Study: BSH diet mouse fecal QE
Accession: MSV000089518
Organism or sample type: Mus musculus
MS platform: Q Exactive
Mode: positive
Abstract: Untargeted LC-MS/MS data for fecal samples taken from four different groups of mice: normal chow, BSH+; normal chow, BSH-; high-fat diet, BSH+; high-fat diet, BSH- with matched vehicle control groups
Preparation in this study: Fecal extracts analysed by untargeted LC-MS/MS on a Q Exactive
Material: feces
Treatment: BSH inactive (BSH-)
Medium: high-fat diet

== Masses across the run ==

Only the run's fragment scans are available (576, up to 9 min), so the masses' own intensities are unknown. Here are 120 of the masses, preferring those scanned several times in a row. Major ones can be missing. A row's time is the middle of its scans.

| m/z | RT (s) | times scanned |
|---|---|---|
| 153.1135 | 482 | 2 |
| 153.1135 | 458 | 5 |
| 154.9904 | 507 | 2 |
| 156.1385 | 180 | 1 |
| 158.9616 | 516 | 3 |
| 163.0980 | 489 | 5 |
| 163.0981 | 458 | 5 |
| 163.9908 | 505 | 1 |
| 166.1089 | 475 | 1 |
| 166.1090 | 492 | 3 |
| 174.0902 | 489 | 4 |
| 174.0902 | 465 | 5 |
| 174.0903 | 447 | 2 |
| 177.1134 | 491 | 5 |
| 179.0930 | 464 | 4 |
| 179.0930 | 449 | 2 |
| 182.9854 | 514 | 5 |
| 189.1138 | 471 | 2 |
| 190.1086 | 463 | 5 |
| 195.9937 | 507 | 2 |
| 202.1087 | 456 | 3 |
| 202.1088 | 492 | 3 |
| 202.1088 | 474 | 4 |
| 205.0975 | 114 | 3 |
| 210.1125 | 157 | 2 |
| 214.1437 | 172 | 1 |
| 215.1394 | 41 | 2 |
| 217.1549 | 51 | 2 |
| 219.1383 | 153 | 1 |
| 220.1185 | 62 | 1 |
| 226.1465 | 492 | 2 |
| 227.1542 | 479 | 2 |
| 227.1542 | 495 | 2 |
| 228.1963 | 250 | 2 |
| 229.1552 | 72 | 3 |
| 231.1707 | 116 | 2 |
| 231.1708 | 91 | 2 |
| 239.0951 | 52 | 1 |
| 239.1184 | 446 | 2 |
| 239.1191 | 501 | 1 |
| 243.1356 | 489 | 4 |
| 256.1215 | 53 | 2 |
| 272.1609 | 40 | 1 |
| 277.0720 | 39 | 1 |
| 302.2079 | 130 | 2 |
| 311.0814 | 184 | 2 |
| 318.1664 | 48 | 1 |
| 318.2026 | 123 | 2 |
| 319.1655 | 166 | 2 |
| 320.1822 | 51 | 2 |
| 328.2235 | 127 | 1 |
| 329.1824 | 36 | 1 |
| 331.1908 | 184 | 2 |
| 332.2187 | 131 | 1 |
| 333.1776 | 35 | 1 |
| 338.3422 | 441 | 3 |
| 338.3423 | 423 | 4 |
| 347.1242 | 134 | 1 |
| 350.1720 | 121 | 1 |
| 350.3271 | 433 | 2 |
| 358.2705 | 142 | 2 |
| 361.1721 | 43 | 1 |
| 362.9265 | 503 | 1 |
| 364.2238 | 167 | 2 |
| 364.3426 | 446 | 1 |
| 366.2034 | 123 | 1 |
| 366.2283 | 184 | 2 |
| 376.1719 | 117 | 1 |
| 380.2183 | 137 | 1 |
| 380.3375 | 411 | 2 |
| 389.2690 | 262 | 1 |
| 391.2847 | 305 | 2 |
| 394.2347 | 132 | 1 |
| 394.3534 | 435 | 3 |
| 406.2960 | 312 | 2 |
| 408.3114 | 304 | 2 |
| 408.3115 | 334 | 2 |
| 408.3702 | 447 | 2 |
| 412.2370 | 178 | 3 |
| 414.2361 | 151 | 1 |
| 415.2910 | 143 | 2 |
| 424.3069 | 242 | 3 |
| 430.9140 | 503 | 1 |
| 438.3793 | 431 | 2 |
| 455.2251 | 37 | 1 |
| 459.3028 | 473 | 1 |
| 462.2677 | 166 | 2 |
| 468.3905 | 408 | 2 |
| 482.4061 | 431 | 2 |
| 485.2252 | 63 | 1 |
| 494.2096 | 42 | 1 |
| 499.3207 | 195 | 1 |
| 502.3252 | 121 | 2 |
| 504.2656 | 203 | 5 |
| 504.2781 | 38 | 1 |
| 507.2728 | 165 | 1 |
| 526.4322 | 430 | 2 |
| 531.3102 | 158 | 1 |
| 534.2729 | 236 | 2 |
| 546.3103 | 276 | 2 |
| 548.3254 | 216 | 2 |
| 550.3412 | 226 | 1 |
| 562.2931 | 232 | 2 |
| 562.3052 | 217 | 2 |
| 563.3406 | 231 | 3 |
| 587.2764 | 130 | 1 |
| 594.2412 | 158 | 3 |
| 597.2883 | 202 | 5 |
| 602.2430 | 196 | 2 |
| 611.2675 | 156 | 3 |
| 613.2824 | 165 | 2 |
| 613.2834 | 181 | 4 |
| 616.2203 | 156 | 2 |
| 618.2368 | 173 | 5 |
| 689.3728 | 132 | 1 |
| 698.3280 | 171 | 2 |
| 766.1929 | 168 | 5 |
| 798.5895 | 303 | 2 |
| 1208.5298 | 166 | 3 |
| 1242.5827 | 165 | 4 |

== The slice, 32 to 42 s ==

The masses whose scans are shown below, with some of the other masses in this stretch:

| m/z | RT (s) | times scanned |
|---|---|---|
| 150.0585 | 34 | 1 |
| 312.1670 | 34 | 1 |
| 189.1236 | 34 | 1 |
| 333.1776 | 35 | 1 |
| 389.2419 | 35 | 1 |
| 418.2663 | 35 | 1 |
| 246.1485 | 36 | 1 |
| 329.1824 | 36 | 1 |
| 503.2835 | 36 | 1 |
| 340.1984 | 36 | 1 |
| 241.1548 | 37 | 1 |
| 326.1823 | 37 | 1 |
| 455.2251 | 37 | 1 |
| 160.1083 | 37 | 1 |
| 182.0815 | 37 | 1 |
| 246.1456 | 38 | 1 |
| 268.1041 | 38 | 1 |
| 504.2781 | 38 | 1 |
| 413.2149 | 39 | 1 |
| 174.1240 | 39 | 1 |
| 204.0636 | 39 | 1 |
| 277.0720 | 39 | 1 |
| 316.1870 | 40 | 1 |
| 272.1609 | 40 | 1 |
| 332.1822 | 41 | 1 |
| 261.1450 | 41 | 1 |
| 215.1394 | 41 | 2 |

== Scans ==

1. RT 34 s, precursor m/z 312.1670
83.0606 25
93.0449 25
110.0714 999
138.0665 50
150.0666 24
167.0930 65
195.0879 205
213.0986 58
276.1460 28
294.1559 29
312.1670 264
[M+H]+ of C13H21N5O4; a weak lead is CC(C)C(NC(=O)CNC(=O)C(N)Cc1cnc[nH]1)C(=O)O or something close to it. Likely class: Polypeptides.
Peak assignments:
m/z 110.0714 C5H8N3+
m/z 138.0665 C6H8N3O+
m/z 167.0930 C7H11N4O+
m/z 195.0879 C8H11N4O2+
m/z 213.0986 C8H13N4O3+ (C5H9NO lost)
m/z 312.1670 precursor

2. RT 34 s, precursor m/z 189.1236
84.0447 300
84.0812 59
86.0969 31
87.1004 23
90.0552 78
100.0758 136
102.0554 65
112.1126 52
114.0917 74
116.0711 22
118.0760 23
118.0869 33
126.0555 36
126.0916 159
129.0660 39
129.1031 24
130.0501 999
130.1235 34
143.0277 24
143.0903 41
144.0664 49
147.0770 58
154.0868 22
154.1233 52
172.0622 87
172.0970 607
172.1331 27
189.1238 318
Ion C8H17N2O3+, likely [M+H]+ of C8H16N2O3; structure open. Likely class: Carboxylic acids and derivatives.
Peak assignments:
m/z 84.0447 C4H6NO+
m/z 84.0812 C5H10N+
m/z 90.0552 C3H8NO2+ (C5H9NO lost)
m/z 100.0758 C5H10NO+ (C3H7NO2 lost)
m/z 102.0554 C4H8NO2+ (C4H9NO lost)
m/z 112.1126 C7H14N+ (CH3NO3 lost)
m/z 114.0917 C6H12NO+ (C2H5NO2 lost)
m/z 126.0916 C7H12NO+ (CH5NO2 lost)
m/z 130.0501 C5H8NO3+ (C3H9N lost)
m/z 144.0664 C6H10NO3+ (C2H7N lost)
m/z 147.0770 C5H11N2O3+ (C3H6 lost)
m/z 172.0970 C8H14NO3+ (NH3 lost)
m/z 189.1238 precursor

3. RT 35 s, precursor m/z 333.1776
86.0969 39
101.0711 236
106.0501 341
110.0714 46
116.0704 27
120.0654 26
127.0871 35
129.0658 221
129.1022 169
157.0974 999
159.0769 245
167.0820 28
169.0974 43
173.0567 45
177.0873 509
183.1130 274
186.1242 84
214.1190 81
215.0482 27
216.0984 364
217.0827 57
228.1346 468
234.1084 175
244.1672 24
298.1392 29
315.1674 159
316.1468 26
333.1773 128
Ion C13H25N4O6+, likely [M+H]+ of C13H24N4O6; structure open. Likely class: Polypeptides.
Peak assignments:
m/z 101.0711 C4H9N2O+
m/z 106.0501 C3H8NO3+
m/z 110.0714 C5H8N3+
m/z 129.0658 C5H9N2O2+
m/z 129.1022 C6H13N2O+
m/z 157.0974 C7H13N2O2+
m/z 159.0769 C6H11N2O3+
m/z 169.0974 C8H13N2O2+
m/z 173.0567 C6H9N2O4+
m/z 177.0873 C6H13N2O4+
m/z 183.1130 C9H15N2O2+
m/z 186.1242 C8H16N3O2+
m/z 214.1190 C9H16N3O3+
m/z 216.0984 C8H14N3O4+
m/z 217.0827 C8H13N2O5+
m/z 228.1346 C10H18N3O3+
m/z 234.1084 C8H16N3O5+ (C5H9NO lost)
m/z 315.1674 C13H23N4O5+ (H2O lost)
m/z 333.1773 precursor
Possible structures for C13H24N4O6 [M+H]+ (probability):
0.22 CC(NC(=O)CNC(=O)C(N)C(C)C)C(=O)NC(CO)C(=O)O (in silico)
0.78 something else

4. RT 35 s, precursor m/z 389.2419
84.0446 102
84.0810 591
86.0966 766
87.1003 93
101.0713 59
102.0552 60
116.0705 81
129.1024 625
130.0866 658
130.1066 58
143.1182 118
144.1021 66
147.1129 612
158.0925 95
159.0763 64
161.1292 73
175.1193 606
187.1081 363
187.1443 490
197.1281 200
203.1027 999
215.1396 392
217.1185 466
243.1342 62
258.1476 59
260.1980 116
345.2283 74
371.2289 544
Low-mass fragments fit 161.1292 C7H17N2O2+, 159.0763 C6H11N2O3+, 158.0925 C6H12N3O2+, 147.1129 C6H15N2O2+, 144.1021 C7H14NO2+, 143.1182 C7H15N2O+, 130.0866 C6H12NO2+, 129.1024 C6H13N2O+, 116.0705 C5H10NO2+, 102.0552 C4H8NO2+, 101.0713 C4H9N2O+, 86.0966 C5H12N+, 84.0810 C5H10N+, 84.0446 C4H6NO+. Commonly read as 86.0966 (leucine or isoleucine immonium), 84.0810 (lysine or pipecolate immonium), though other structures fit. Candidate ion formulas, none certain: C20H34N2NaO4+ 0.11. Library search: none. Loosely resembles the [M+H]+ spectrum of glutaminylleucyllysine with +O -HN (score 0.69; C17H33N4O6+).

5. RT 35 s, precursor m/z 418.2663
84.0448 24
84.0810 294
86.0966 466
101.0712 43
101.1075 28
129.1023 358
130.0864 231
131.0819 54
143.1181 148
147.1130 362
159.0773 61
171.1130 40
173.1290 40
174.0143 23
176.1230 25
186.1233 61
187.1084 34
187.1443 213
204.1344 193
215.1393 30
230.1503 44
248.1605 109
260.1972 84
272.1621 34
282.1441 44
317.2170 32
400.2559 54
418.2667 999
Tentative composition C18H36N5O6+.
Peak assignments:
m/z 84.0448 C4H6NO+
m/z 84.0810 C5H10N+
m/z 86.0966 C5H12N+
m/z 101.0712 C4H9N2O+
m/z 101.1075 C5H13N2+
m/z 129.1023 C6H13N2O+
m/z 130.0864 C6H12NO2+
m/z 131.0819 C5H11N2O2+
m/z 143.1181 C7H15N2O+
m/z 147.1130 C6H15N2O2+
m/z 159.0773 C6H11N2O3+
m/z 171.1130 C8H15N2O2+
m/z 173.1290 C8H17N2O2+
m/z 174.0143 C4H4N3O5+
m/z 186.1233 C8H16N3O2+
m/z 187.1084 C8H15N2O3+
m/z 187.1443 C9H19N2O2+
m/z 204.1344 C8H18N3O3+
m/z 215.1393 C10H19N2O3+
m/z 230.1503 C10H20N3O3+
m/z 248.1605 C10H22N3O4+
m/z 260.1972 C12H26N3O3+
m/z 400.2559 C18H34N5O5+ (H2O lost)
m/z 418.2667 precursor

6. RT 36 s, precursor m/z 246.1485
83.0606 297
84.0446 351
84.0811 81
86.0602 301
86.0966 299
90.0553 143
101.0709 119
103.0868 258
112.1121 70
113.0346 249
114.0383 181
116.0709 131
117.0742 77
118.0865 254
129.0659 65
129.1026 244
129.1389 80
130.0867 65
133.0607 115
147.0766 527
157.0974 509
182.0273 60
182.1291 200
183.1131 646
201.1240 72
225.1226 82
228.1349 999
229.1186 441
Low-mass fragments fit 130.0867 C6H12NO2+, 129.1389 C7H17N2+, 118.0865 C5H12NO2+, 116.0709 C5H10NO2+, 112.1121 C7H14N+, 90.0553 C3H8NO2+, 86.0966 C5H12N+, 86.0602 C4H8NO+, 84.0811 C5H10N+, 84.0446 C4H6NO+, 83.0606 C4H7N2+. Commonly read as 86.0966 (leucine or isoleucine immonium), 84.0446 (glutamate or glutamine fragment), though other structures fit. Formula: undetermined. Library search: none.

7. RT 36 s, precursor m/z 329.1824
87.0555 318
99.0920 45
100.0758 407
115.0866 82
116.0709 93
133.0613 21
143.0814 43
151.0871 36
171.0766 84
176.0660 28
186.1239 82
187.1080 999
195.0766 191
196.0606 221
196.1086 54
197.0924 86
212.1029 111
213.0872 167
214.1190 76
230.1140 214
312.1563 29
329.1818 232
Ion C14H25N4O5+, likely [M+H]+ of C14H24N4O5; structure open.
Peak assignments:
m/z 87.0555 C3H7N2O+
m/z 99.0920 C5H11N2+
m/z 100.0758 C5H10NO+
m/z 115.0866 C5H11N2O+
m/z 116.0709 C5H10NO2+
m/z 143.0814 C6H11N2O2+
m/z 171.0766 C7H11N2O3+
m/z 186.1239 C8H16N3O2+
m/z 187.1080 C8H15N2O3+
m/z 195.0766 C9H11N2O3+
m/z 196.0606 C9H10NO4+
m/z 196.1086 C9H14N3O2+
m/z 197.0924 C9H13N2O3+
m/z 212.1029 C9H14N3O3+
m/z 213.0872 C9H13N2O4+
m/z 214.1190 C9H16N3O3+
m/z 230.1140 C9H16N3O4+ (C5H9NO lost)
m/z 329.1818 precursor
Possible structures for C14H24N4O5 [M+H]+ (probability):
0.15 Val-Asn-Pro, CC(C)C(N)C(=O)NC(CC(N)=O)C(=O)N1CCCC1C(=O)O
0.08 NCCCCC(=O)NC(CC(N)=O)C(=O)N1CCCC1C(=O)O (in silico)
0.77 something else

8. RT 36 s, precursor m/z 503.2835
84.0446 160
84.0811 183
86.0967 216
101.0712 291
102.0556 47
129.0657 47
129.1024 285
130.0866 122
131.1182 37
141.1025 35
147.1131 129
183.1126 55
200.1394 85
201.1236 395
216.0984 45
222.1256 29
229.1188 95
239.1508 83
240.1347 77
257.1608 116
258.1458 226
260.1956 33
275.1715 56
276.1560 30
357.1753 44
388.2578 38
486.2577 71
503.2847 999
Ion C21H39N6O8+, likely [M+H]+ of C21H38N6O8; structure open.
Peak assignments:
m/z 84.0446 C4H6NO+
m/z 84.0811 C5H10N+
m/z 86.0967 C5H12N+
m/z 101.0712 C4H9N2O+
m/z 102.0556 C4H8NO2+
m/z 129.0657 C5H9N2O2+
m/z 129.1024 C6H13N2O+
m/z 130.0866 C6H12NO2+
m/z 131.1182 C6H15N2O+
m/z 141.1025 C7H13N2O+
m/z 147.1131 C6H15N2O2+
m/z 183.1126 C9H15N2O2+
m/z 200.1394 C9H18N3O2+
m/z 201.1236 C9H17N2O3+
m/z 216.0984 C8H14N3O4+
m/z 229.1188 C10H17N2O4+
m/z 239.1508 C11H19N4O2+
m/z 240.1347 C11H18N3O3+
m/z 257.1608 C11H21N4O3+
m/z 258.1458 C11H20N3O4+
m/z 275.1715 C11H23N4O4+
m/z 276.1560 C11H22N3O5+
m/z 486.2577 C21H36N5O8+ (NH3 lost)
m/z 503.2847 precursor
Possible structures for C21H38N6O8 [M+H]+ (probability):
0.11 CC(C)CC(NC(=O)C(N)CC(=O)O)C(=O)NC(CCC(N)=O)C(=O)NC(CCCCN)C(=O)O (in silico)
0.07 CCC(C)C(NC(=O)C(N)CC(=O)O)C(=O)NC(CCC(N)=O)C(=O)NC(CCCCN)C(=O)O (in silico)
0.82 something else

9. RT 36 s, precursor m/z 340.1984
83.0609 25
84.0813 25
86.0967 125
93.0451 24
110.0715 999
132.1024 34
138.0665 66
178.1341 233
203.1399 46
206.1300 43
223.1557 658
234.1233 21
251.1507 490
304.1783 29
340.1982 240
[M+H]+ of C15H25N5O4; a weak lead is CC(C)CC(NC(=O)C(N)Cc1cnc[nH]1)C(=O)NC(C)C(=O)O or something close to it. Likely class: Polypeptides.
Peak assignments:
m/z 86.0967 C5H12N+
m/z 110.0715 C5H8N3+
m/z 138.0665 C6H8N3O+
m/z 178.1341 C10H16N3+
m/z 203.1399 C9H19N2O3+
m/z 206.1300 C11H16N3O+
m/z 223.1557 C11H19N4O+
m/z 251.1507 C12H19N4O2+ (C3H7NO2 lost)
m/z 340.1982 precursor
Possible structures for C15H25N5O4 [M+H]+ (probability):
0.09 CC(C)CC(NC(=O)C(N)Cc1cnc[nH]1)C(=O)NC(C)C(=O)O
0.05 CCC(C)C(NC(=O)C(N)Cc1cnc[nH]1)C(=O)NC(C)C(=O)O
0.86 something else

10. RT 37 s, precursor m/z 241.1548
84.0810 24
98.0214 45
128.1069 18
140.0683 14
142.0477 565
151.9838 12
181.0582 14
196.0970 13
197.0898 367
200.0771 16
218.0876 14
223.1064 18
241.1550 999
Tentative composition C12H21N2O3+. This spectrum alone may not be enough to confirm it.

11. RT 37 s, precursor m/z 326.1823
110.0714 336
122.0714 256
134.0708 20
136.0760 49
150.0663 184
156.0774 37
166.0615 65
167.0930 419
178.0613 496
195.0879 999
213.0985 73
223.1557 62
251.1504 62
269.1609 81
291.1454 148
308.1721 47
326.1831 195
Ion C14H24N5O4+, likely [M+H]+ of C14H23N5O4; structure open. Likely class: Polypeptides.
Peak assignments:
m/z 110.0714 C5H8N3+
m/z 122.0714 C6H8N3+
m/z 136.0760 C8H10NO+
m/z 150.0663 C7H8N3O+
m/z 166.0615 C7H8N3O2+
m/z 167.0930 C7H11N4O+
m/z 178.0613 C8H8N3O2+
m/z 195.0879 C8H11N4O2+
m/z 213.0985 C8H13N4O3+
m/z 223.1557 C11H19N4O+
m/z 251.1504 C12H19N4O2+ (C2H5NO2 lost)
m/z 269.1609 C12H21N4O3+ (C2H3NO lost)
m/z 291.1454 C14H19N4O3+ (H2O + NH3 lost)
m/z 308.1721 C14H22N5O3+ (H2O lost)
m/z 326.1831 precursor
Possible structures for C14H23N5O4 [M+H]+ (probability):
0.08 CC(C)CC(NC(=O)C(Cc1cnc[nH]1)NC(=O)CN)C(=O)O
0.03 CCC(C)C(NC(=O)C(Cc1cnc[nH]1)NC(=O)CN)C(=O)O
0.89 something else

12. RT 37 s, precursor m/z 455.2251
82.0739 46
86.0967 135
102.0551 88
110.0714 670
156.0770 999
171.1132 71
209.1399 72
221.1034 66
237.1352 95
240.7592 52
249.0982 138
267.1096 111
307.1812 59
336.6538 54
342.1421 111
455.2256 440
Ion C19H31N6O7+, likely [M+H]+ of C19H30N6O7; structure open. Likely class: Polypeptides.
Peak assignments:
m/z 86.0967 C5H12N+
m/z 102.0551 C4H8NO2+
m/z 110.0714 C5H8N3+
m/z 156.0770 C6H10N3O2+
m/z 171.1132 C8H15N2O2+
m/z 209.1399 C10H17N4O+
m/z 221.1034 C10H13N4O2+
m/z 237.1352 C11H17N4O2+
m/z 267.1096 C11H15N4O4+
m/z 342.1421 C13H20N5O6+
m/z 455.2256 precursor

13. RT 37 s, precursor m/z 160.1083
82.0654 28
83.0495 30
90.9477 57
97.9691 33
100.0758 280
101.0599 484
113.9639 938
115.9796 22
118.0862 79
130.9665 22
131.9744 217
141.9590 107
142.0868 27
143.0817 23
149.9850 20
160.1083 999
Ion C6H14N3O2+, likely [M+H]+ of C6H13N3O2; structure open.

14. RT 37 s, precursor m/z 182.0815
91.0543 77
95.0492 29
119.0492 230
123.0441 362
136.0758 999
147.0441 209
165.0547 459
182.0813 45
Putatively Tyrosine (C9H11NO3, [M+H]+): NC(Cc1ccc(O)cc1)C(=O)O. (Organic acids and derivatives > Carboxylic acids and derivatives).
Peak assignments:
m/z 91.0543 C7H7+ (C2H5NO3 lost)
m/z 95.0492 C6H7O+ (C3H5NO2 lost)
m/z 119.0492 C8H7O+ (CH5NO2 lost)
m/z 123.0441 C7H7O2+ (C2H5NO lost)
m/z 136.0758 C8H10NO+ (CH2O2 lost)
m/z 147.0441 C9H7O2+ (H2O + NH3 lost)
m/z 165.0547 C9H9O3+ (NH3 lost)
m/z 182.0813 precursor

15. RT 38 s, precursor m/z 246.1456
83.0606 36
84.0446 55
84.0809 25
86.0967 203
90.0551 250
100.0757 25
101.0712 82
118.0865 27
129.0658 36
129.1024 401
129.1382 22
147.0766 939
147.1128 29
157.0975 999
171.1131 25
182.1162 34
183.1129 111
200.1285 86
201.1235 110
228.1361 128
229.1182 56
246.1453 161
Ion C10H20N3O4+, likely [M+H]+ of C10H19N3O4; structure open. Likely class: Carboxylic acids and derivatives.
Peak assignments:
m/z 84.0446 C4H6NO+
m/z 86.0967 C5H12N+
m/z 90.0551 C3H8NO2+
m/z 101.0712 C4H9N2O+
m/z 129.1024 C6H13N2O+
m/z 147.0766 C5H11N2O3+ (C5H9NO lost)
m/z 157.0975 C7H13N2O2+ (C3H7NO2 lost)
m/z 183.1129 C9H15N2O2+ (CH5NO2 lost)
m/z 201.1235 C9H17N2O3+ (CH3NO lost)
m/z 229.1182 C10H17N2O4+ (NH3 lost)
m/z 246.1453 precursor

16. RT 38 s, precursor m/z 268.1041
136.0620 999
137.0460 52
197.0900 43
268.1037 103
Ion C10H14N5O4+, likely [M+H]+ of C10H13N5O4; structure open.
Peak assignments:
m/z 136.0620 C5H6N5+
m/z 137.0460 C5H5N4O+
m/z 268.1037 precursor
Possible structures for C10H13N5O4 [M+H]+ (probability):
0.32 Adenosine, Nc1ncnc2c1ncn2C1OC(CO)C(O)C1O
0.05 2-(hydroxymethyl)-5-(2-imino-1H-purin-9-yl)oxolane-3,4-diol, N=c1nc2c(c[nH]1)ncn2C1OC(CO)C(O)C1O
0.04 2-(6-aminopurin-9-yl)-5-methoxyoxolane-3,4-diol, COC1OC(n2cnc3c(N)ncnc32)C(O)C1O
0.59 something else

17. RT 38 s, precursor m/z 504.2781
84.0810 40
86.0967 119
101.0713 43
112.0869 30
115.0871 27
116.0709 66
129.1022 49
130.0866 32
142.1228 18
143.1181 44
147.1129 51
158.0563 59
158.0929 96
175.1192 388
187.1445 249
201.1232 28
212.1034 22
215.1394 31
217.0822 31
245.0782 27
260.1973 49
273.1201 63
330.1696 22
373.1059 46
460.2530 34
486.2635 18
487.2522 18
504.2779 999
Low-mass fragments fit 158.0929 C6H12N3O2+, 147.1129 C6H15N2O2+, 143.1181 C7H15N2O+, 130.0866 C6H12NO2+, 129.1022 C6H13N2O+, 116.0709 C5H10NO2+, 115.0871 C5H11N2O+, 112.0869 C5H10N3+, 101.0713 C4H9N2O+, 86.0967 C5H12N+, 84.0810 C5H10N+. Commonly read as 86.0967 (leucine or isoleucine immonium), though other structures fit. Formula: undetermined. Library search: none.

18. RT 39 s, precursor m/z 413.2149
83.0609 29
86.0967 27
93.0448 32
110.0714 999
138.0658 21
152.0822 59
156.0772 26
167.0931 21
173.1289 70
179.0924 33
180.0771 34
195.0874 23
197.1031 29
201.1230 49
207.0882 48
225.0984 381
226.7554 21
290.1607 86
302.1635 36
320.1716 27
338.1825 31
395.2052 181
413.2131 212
Ion C17H29N6O6+, likely [M+H]+ of C17H28N6O6; structure open. Likely class: Polypeptides.
Peak assignments:
m/z 110.0714 C5H8N3+
m/z 152.0822 C7H10N3O+
m/z 173.1289 C8H17N2O2+
m/z 201.1230 C9H17N2O3+
m/z 207.0882 C9H11N4O2+
m/z 225.0984 C9H13N4O3+
m/z 395.2052 C17H27N6O5+ (H2O lost)
m/z 413.2131 precursor
Possible structures for C17H28N6O6 [M+H]+ (probability):
0.16 CC(C)CC(NC(=O)C(CO)NC(=O)C(N)Cc1cnc[nH]1)C(=O)NCC(=O)O (in silico)
0.07 CCC(C)C(NC(=O)C(CO)NC(=O)C(N)Cc1cnc[nH]1)C(=O)NCC(=O)O (in silico)
0.77 something else

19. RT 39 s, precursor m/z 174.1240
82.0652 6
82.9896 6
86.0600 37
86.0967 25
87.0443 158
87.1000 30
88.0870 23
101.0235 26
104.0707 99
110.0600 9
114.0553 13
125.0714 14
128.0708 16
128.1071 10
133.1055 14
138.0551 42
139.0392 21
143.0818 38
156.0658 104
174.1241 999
Ion C7H16N3O2+, likely [M+H]+ of C7H15N3O2; structure open. Likely class: Carboxylic acids and derivatives.
Peak assignments:
m/z 86.0600 C4H8NO+ (C3H8N2O lost)
m/z 86.0967 C5H12N+ (C2H4N2O2 lost)
m/z 87.0443 C4H7O2+ (C3H9N3 lost)
m/z 88.0870 C3H10N3+ (C4H6O2 lost)
m/z 104.0707 C4H10NO2+ (C3H6N2 lost)
m/z 110.0600 C6H8NO+
m/z 114.0553 C5H8NO2+ (C2H8N2 lost)
m/z 125.0714 C6H9N2O+
m/z 128.0708 C6H10NO2+ (CH6N2 lost)
m/z 143.0818 C6H11N2O2+ (CH5N lost)
m/z 174.1241 precursor
Possible structures for C7H15N3O2 [M+H]+ (probability):
0.23 CN=C(NC)NCCCC(=O)O (in silico)
0.77 something else

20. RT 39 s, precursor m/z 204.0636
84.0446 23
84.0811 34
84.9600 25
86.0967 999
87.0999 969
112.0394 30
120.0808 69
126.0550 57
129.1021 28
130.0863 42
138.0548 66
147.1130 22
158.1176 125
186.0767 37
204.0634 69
Comes out with scan 14, and the two masses fit one molecule, C9H11NO3, as [M+H]+ there and [M+Na]+ here. So this ion is probably C9H11NNaO3+.

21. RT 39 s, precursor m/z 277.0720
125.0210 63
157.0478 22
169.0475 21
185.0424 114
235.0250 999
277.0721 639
Tentative composition C9H18NaO6S+. Likely class: Organooxygen compounds.
Peak assignments:
m/z 125.0210 C4H6NaO3+
m/z 185.0424 C6H10NaO5+ (C3H8OS lost)
m/z 235.0250 C6H12NaO6S+ (C3H6 lost)
m/z 277.0721 precursor

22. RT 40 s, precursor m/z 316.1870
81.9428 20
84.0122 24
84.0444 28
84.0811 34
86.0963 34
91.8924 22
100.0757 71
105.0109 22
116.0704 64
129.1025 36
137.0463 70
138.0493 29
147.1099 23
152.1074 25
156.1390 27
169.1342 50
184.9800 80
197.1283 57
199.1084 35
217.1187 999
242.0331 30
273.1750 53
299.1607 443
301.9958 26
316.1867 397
Ion C14H26N3O5+, likely [M+H]+ of C14H25N3O5; structure open. Likely class: Carboxylic acids and derivatives.
Peak assignments:
m/z 100.0757 C5H10NO+
m/z 116.0704 C5H10NO2+
m/z 169.1342 C9H17N2O+
m/z 197.1283 C10H17N2O2+
m/z 217.1187 C9H17N2O4+ (C5H9NO lost)
m/z 299.1607 C14H23N2O5+ (NH3 lost)
m/z 316.1867 precursor

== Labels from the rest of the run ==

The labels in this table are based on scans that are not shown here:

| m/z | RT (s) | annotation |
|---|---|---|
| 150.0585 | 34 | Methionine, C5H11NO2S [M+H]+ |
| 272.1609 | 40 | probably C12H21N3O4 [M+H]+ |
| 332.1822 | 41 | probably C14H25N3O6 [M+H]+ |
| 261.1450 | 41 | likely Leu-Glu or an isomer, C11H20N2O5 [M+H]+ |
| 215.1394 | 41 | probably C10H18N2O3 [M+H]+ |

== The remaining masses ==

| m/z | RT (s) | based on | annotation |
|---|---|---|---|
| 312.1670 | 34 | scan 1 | tentatively CC(C)C(NC(=O)CNC(=O)C(N)Cc1cnc[nH]1)C(=O)O or an isomer, C13H21N5O4 [M+H]+ |
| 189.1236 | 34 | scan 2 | probably C8H16N2O3 [M+H]+ |
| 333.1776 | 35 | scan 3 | probably C13H24N4O6 [M+H]+ |
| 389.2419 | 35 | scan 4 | unlabelled |
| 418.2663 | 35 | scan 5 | tentatively C18H36N5O6+ |
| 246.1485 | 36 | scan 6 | unlabelled |
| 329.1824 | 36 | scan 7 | probably C14H24N4O5 [M+H]+ |
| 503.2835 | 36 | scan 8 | probably C21H38N6O8 [M+H]+ |
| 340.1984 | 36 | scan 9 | tentatively CC(C)CC(NC(=O)C(N)Cc1cnc[nH]1)C(=O)NC(C)C(=O)O or an isomer, C15H25N5O4 [M+H]+ |
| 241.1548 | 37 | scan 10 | tentatively C12H21N2O3+ |
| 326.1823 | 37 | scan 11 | probably C14H23N5O4 [M+H]+ |
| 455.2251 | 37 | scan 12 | probably C19H30N6O7 [M+H]+ |
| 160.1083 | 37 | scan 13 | probably C6H13N3O2 [M+H]+ |
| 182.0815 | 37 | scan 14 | putatively Tyrosine, C9H11NO3 [M+H]+ |
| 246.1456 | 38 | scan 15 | probably C10H19N3O4 [M+H]+ |
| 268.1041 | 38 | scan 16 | probably C10H13N5O4 [M+H]+ |
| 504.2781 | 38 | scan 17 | unlabelled |
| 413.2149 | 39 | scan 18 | probably C17H28N6O6 [M+H]+ |
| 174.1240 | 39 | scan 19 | probably C7H15N3O2 [M+H]+ |
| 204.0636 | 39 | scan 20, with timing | probably [M+Na]+ of the molecule that gives 182.0815 (putatively Tyrosine) |
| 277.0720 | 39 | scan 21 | tentatively C9H18NaO6S+ |
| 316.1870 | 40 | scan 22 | probably C14H25N3O5 [M+H]+ |

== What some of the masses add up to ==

- At 37 s, 2 masses probably come from one molecule, putatively Tyrosine (C9H11NO3): 182.0815 [M+H]+ and 204.0636 [M+Na]+.